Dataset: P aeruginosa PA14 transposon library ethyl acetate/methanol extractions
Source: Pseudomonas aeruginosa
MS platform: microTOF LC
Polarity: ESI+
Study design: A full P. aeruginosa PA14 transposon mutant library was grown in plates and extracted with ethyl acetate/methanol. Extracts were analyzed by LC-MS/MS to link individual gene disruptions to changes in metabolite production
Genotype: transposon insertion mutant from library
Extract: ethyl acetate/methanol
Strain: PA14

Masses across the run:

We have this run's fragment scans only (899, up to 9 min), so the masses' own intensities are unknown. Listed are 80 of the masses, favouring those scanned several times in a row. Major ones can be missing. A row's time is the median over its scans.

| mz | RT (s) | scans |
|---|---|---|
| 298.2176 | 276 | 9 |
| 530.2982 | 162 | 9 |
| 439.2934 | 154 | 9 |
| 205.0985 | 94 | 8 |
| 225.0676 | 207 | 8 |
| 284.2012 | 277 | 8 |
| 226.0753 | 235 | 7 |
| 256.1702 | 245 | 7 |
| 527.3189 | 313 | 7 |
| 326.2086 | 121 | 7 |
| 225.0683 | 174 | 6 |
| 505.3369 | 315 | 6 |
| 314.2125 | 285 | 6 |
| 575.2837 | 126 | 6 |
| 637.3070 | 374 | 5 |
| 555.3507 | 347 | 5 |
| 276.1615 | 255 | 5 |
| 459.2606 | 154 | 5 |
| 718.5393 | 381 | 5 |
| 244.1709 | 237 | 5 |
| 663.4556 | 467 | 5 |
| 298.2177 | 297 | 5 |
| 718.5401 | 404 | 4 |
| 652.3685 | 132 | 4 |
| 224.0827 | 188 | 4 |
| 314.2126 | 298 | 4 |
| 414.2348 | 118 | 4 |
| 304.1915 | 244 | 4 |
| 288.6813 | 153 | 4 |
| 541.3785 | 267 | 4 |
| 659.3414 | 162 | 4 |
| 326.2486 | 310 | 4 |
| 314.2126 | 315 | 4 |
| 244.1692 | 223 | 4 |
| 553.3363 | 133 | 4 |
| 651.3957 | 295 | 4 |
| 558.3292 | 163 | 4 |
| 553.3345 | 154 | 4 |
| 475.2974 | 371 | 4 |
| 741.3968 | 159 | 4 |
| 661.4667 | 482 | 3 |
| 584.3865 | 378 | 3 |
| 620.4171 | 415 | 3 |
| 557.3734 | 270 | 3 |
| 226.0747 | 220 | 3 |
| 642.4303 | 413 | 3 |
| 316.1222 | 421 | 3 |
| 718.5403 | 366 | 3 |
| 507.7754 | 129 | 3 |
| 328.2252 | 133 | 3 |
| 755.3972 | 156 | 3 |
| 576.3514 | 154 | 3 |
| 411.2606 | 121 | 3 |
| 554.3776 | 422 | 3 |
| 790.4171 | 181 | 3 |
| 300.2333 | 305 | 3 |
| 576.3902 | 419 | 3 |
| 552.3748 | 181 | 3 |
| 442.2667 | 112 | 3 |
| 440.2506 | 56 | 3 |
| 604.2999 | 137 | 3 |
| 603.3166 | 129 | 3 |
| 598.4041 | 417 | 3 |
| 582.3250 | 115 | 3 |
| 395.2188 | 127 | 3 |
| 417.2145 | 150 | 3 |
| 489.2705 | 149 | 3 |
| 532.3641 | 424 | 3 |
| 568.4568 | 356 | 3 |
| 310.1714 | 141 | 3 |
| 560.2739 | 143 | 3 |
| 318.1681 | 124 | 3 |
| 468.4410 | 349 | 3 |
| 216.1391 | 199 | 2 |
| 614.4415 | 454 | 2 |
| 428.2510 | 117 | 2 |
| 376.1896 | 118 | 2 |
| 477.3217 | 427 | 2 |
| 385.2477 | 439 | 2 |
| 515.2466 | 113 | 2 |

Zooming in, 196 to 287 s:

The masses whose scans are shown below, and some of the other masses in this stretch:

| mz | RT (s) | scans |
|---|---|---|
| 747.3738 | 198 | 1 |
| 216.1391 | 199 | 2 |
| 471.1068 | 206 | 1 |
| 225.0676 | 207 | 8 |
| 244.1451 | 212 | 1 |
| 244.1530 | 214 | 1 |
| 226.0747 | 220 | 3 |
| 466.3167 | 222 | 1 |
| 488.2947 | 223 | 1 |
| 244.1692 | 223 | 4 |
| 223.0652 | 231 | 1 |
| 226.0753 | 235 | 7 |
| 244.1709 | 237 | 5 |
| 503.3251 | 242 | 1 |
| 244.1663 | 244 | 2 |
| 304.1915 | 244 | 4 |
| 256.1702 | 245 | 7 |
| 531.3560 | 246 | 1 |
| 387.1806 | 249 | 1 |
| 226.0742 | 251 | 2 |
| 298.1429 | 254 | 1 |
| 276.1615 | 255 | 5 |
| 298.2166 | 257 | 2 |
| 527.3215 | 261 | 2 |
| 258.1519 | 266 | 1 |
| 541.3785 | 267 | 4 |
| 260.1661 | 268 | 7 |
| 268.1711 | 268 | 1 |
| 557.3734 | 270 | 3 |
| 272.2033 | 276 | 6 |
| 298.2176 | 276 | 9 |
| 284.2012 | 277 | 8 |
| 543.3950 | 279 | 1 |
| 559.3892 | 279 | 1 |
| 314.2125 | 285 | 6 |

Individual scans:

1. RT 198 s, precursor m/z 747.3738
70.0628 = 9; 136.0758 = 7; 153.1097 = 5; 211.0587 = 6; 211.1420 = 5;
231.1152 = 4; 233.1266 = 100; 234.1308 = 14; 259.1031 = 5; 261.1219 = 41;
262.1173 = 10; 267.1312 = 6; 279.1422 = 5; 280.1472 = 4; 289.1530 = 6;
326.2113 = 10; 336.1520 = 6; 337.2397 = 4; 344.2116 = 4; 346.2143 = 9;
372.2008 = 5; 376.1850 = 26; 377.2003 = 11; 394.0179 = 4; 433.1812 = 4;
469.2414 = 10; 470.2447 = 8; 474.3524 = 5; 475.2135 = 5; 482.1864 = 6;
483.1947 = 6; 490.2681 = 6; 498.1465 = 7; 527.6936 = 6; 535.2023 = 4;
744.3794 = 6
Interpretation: C39H51N6O9+; most likely C39H50N6O9 as [M+H]+. No structure assigned. Likely class: Polypeptides. A better scan would help confirm this.
Peak formulas, by exact mass: m/z 136.0758 C8H10NO+; m/z 326.2113 C21H28NO2+; m/z 498.1465 C24H24N3O9+

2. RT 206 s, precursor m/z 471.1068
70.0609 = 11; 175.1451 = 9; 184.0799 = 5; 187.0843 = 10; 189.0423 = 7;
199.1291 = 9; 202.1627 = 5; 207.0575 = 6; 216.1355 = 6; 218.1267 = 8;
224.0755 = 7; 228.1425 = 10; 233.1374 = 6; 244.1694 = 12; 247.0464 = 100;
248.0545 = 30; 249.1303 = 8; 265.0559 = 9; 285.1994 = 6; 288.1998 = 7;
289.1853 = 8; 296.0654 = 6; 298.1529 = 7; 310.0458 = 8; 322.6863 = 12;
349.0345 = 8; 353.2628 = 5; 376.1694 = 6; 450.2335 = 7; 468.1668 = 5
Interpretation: The ion is C26H16N4NaO4+. A better scan would help confirm this.
Peak formulas, by exact mass: m/z 207.0575 C13H7N2O+

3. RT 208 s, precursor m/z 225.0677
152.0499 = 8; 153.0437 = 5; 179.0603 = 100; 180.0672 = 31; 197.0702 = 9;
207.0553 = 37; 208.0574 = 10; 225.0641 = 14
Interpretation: C13H8N2O2, seen as [M+H]+; assigned to phenazine-1-carboxylic acid, O=C(O)c1cccc2nc3ccccc3nc12. Likely class: Diazanaphthalenes.
Structure candidates for C13H8N2O2 [M+H]+, most likely first: 1.00 phenazine-1-carboxylic acid, O=C(O)c1cccc2nc3ccccc3nc12; 0.00 none of these
Peak formulas, by exact mass: m/z 152.0499 C11H6N+; m/z 179.0603 C12H7N2+; m/z 197.0702 C12H9N2O+; m/z 207.0553 C13H7N2O+; m/z 225.0641 C13H9N2O2+ (precursor)

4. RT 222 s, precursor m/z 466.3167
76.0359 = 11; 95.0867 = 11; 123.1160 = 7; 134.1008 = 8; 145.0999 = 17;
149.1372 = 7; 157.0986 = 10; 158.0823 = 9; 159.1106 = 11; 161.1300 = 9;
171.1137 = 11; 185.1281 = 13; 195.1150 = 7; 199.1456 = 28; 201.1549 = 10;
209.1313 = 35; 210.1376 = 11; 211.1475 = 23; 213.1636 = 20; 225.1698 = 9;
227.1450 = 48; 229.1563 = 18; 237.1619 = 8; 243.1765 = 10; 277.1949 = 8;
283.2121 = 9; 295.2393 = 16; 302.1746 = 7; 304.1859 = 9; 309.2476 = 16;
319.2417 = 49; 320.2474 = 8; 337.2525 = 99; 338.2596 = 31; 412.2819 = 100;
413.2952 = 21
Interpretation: Tentatively glycocholic acid, CC(CCC(=O)NCC(=O)O)C1CCC2C3C(O)CC4CC(O)CCC4(C)C3CC(O)C12C (C26H43NO6, [M+H]+). Likely class: Steroids and steroid derivatives.
Structure candidates for C26H43NO6 [M+H]+, most likely first: 0.54 glycocholic acid, CC(CCC(=O)NCC(=O)O)C1CCC2C3C(O)CC4CC(O)CCC4(C)C3CC(O)C12C; 0.06 CC(CCC(=O)NCC(=O)O)C1CCC2C3(O)CCC4CC(O)CCC4(C)C3CC(O)C12C; 0.40 none of these
Peak formulas, by exact mass: m/z 95.0867 C7H11+; m/z 123.1160 C9H15+; m/z 145.0999 C11H13+; m/z 158.0823 C7H12NO3+; m/z 195.1150 C15H15+; m/z 209.1313 C16H17+; m/z 211.1475 C16H19+; m/z 213.1636 C16H21+; m/z 227.1450 C16H19O+; m/z 229.1563 C16H21O+; m/z 237.1619 C18H21+; m/z 243.1765 C17H23O+; m/z 319.2417 C24H31+; m/z 337.2525 C24H33O+

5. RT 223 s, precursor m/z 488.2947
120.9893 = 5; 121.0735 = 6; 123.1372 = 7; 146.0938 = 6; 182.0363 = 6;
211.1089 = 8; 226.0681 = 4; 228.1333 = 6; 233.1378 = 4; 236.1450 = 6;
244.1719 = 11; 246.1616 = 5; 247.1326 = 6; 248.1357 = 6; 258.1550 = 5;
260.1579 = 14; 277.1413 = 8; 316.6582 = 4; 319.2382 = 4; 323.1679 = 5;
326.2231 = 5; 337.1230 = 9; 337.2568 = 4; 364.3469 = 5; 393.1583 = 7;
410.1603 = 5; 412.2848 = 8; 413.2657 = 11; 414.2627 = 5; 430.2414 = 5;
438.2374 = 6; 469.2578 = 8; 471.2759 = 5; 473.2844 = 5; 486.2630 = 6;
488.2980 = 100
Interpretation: Best ion formula, uncertain: C26H43NNaO6+. A better scan would help confirm this.
Peak formulas, by exact mass: m/z 120.9893 C4H2NaO3+; m/z 146.0938 C8H13NNa+; m/z 211.1089 C13H16NaO+; m/z 226.0681 C8H13NNaO5+; m/z 233.1378 C11H21O5+; m/z 236.1450 C17H18N+; m/z 244.1719 C16H22NO+; m/z 337.2568 C17H37O6+; m/z 413.2657 C24H38NaO4+; m/z 471.2759 C26H40NaO6+; m/z 488.2980 C26H43NNaO6+ (precursor)

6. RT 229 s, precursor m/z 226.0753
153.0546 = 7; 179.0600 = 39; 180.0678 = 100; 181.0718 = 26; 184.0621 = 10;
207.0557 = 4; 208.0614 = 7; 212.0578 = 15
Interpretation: Probably not a sample metabolite as such: calcium adduct ion, CaC6H18O6+. A better scan would help confirm this.

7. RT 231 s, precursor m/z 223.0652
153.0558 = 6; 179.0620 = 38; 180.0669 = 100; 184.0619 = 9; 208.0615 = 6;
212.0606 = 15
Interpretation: Probably not a sample metabolite as such: calcium adduct ion, CaC10H15O3+.

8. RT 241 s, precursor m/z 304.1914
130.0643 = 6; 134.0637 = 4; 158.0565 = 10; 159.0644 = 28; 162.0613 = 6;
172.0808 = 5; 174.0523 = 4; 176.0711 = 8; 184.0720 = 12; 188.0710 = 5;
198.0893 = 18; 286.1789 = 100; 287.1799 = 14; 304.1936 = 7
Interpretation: Best ion formula, uncertain: C18H26NO3+.
Peak formulas, by exact mass: m/z 130.0643 C9H8N+; m/z 176.0711 C10H10NO2+; m/z 188.0710 C11H10NO2+; m/z 286.1789 C18H24NO2+; m/z 304.1936 C18H26NO3+ (precursor)

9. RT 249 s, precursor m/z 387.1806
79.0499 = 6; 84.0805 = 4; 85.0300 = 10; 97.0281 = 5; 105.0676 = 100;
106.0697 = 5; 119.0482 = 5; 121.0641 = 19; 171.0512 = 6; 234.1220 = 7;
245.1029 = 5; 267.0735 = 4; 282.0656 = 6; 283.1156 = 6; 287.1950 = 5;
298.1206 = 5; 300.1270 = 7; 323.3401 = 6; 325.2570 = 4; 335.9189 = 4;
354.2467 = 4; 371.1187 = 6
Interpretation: The ion is C22H27O6+. Some main peaks are unassigned, so the spectrum may be mixed.

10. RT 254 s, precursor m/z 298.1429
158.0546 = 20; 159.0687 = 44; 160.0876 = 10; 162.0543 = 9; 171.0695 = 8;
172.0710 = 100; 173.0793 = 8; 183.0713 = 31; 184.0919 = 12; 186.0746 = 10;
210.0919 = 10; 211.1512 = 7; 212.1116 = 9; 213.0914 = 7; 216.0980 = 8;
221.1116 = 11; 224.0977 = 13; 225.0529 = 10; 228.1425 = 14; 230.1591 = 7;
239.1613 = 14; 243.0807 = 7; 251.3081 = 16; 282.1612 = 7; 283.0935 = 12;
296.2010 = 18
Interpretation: Best ion formula, uncertain: C16H21NNaO3+. Another ion of the same compound would help confirm this.

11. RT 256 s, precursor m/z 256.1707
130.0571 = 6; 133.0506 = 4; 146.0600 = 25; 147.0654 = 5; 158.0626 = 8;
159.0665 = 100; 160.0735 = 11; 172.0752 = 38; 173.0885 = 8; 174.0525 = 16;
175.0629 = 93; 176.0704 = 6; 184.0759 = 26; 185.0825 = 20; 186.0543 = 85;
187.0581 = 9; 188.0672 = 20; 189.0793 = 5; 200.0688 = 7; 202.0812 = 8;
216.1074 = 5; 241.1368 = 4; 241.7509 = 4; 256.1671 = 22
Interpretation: The ion is C17H22NO+. A better scan would help confirm this.

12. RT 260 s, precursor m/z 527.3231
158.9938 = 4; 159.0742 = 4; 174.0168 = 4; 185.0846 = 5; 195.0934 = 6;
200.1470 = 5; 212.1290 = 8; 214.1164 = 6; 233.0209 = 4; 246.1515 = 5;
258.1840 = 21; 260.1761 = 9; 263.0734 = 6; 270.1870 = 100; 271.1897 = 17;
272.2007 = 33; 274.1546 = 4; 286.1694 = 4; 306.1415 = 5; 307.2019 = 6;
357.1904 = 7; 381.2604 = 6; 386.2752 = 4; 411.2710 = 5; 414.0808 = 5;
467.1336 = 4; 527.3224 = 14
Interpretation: Best ion formula, uncertain: C26H48NaO9+. A better scan would help confirm this. Some main peaks are unassigned, so the spectrum may be mixed.

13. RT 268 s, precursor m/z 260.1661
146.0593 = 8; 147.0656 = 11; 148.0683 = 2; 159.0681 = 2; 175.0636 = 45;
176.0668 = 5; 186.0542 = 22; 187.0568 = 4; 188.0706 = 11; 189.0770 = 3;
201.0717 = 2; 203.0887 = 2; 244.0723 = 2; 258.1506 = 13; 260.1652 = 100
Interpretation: C16H22NO2+; most likely C16H21NO2 as [M+H]+. No structure assigned.
Structure candidates for C16H21NO2 [M+H]+, most likely first: 0.38 2-heptyl-3-hydroxy-4(1H)-Quinolone, CCCCCCCc1nc2ccccc2c(O)c1O; 0.62 none of these
Peak formulas, by exact mass: m/z 146.0593 C9H8NO+; m/z 188.0706 C11H10NO2+; m/z 260.1652 C16H22NO2+ (precursor)

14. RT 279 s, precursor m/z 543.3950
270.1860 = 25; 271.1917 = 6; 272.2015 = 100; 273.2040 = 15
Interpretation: Best ion formula, uncertain: C36H51N2O2+.
Peak formulas, by exact mass: m/z 270.1860 C18H24NO+; m/z 272.2015 C18H26NO+

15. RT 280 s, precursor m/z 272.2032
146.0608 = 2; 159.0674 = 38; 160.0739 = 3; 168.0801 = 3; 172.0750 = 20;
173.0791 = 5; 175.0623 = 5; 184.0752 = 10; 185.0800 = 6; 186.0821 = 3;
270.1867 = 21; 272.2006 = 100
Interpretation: Best ion formula, uncertain: C18H26NO+. A better scan would help confirm this.
Peak formulas, by exact mass: m/z 146.0608 C9H8NO+; m/z 160.0739 C10H10NO+; m/z 172.0750 C11H10NO+; m/z 272.2006 C18H26NO+ (precursor)

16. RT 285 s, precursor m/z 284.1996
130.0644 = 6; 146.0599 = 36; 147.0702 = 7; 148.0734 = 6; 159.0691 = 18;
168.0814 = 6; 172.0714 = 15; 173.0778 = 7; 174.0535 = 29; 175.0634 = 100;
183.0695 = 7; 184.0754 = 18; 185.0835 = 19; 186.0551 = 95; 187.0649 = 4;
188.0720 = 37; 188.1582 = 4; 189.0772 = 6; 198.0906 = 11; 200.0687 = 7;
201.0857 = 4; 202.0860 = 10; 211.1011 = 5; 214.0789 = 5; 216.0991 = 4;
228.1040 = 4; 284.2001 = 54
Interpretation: Probably not a sample metabolite as such: calcium adduct ion, CaC13H30N3O+.

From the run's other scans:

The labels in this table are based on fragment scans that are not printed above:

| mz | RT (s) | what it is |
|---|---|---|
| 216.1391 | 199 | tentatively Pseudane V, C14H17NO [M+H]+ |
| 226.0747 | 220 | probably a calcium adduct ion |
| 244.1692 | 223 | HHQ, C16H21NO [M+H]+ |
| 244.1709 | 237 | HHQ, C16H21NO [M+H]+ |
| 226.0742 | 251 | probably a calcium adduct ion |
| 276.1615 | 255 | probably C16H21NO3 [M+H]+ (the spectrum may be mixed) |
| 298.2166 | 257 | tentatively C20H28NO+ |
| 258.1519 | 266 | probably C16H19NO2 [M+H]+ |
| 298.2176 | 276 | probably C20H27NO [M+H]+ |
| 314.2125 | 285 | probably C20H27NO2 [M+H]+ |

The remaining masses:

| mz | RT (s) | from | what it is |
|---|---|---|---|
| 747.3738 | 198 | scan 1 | probably C39H50N6O9 [M+H]+ |
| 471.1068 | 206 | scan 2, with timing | probably [2M+Na]+ of the molecule that gives 225.0676 (phenazine-1-carboxylic acid) |
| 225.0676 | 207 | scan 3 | phenazine-1-carboxylic acid, C13H8N2O2 [M+H]+ |
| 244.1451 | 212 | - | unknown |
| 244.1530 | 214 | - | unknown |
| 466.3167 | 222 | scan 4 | tentatively glycocholic acid, C26H43NO6 [M+H]+ |
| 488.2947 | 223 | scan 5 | tentatively C26H43NNaO6+ |
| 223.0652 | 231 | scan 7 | probably a calcium adduct ion |
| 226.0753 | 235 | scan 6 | probably a calcium adduct ion |
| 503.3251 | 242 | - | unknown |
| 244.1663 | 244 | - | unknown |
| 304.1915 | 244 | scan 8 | tentatively C18H26NO3+ |
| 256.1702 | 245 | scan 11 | probably C17H22NO+ |
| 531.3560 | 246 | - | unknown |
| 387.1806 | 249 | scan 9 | probably C22H27O6+ (the spectrum may be mixed) |
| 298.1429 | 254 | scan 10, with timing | probably [M+Na]+ of the molecule that gives 276.1615 (C16H21NO3) |
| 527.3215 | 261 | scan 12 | tentatively C26H48NaO9+ (the spectrum may be mixed) |
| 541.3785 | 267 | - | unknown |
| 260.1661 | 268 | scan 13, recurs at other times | probably C16H21NO2 [M+H]+ (perhaps background, or a peak's tail) |
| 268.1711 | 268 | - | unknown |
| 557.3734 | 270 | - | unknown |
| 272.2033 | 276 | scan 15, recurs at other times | tentatively C18H26NO+ (perhaps background, or a peak's tail) |
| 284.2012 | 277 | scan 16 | probably a calcium adduct ion |
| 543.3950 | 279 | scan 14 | tentatively C36H51N2O2+ |
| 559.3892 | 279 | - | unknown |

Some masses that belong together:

- At 207 s, 2 masses probably come from one molecule, phenazine-1-carboxylic acid (C13H8N2O2): 225.0676 [M+H]+ and 471.1068 [2M+Na]+.
- At 255 s, 2 masses probably come from one molecule, C16H21NO3: 276.1615 [M+H]+ and 298.1429 [M+Na]+.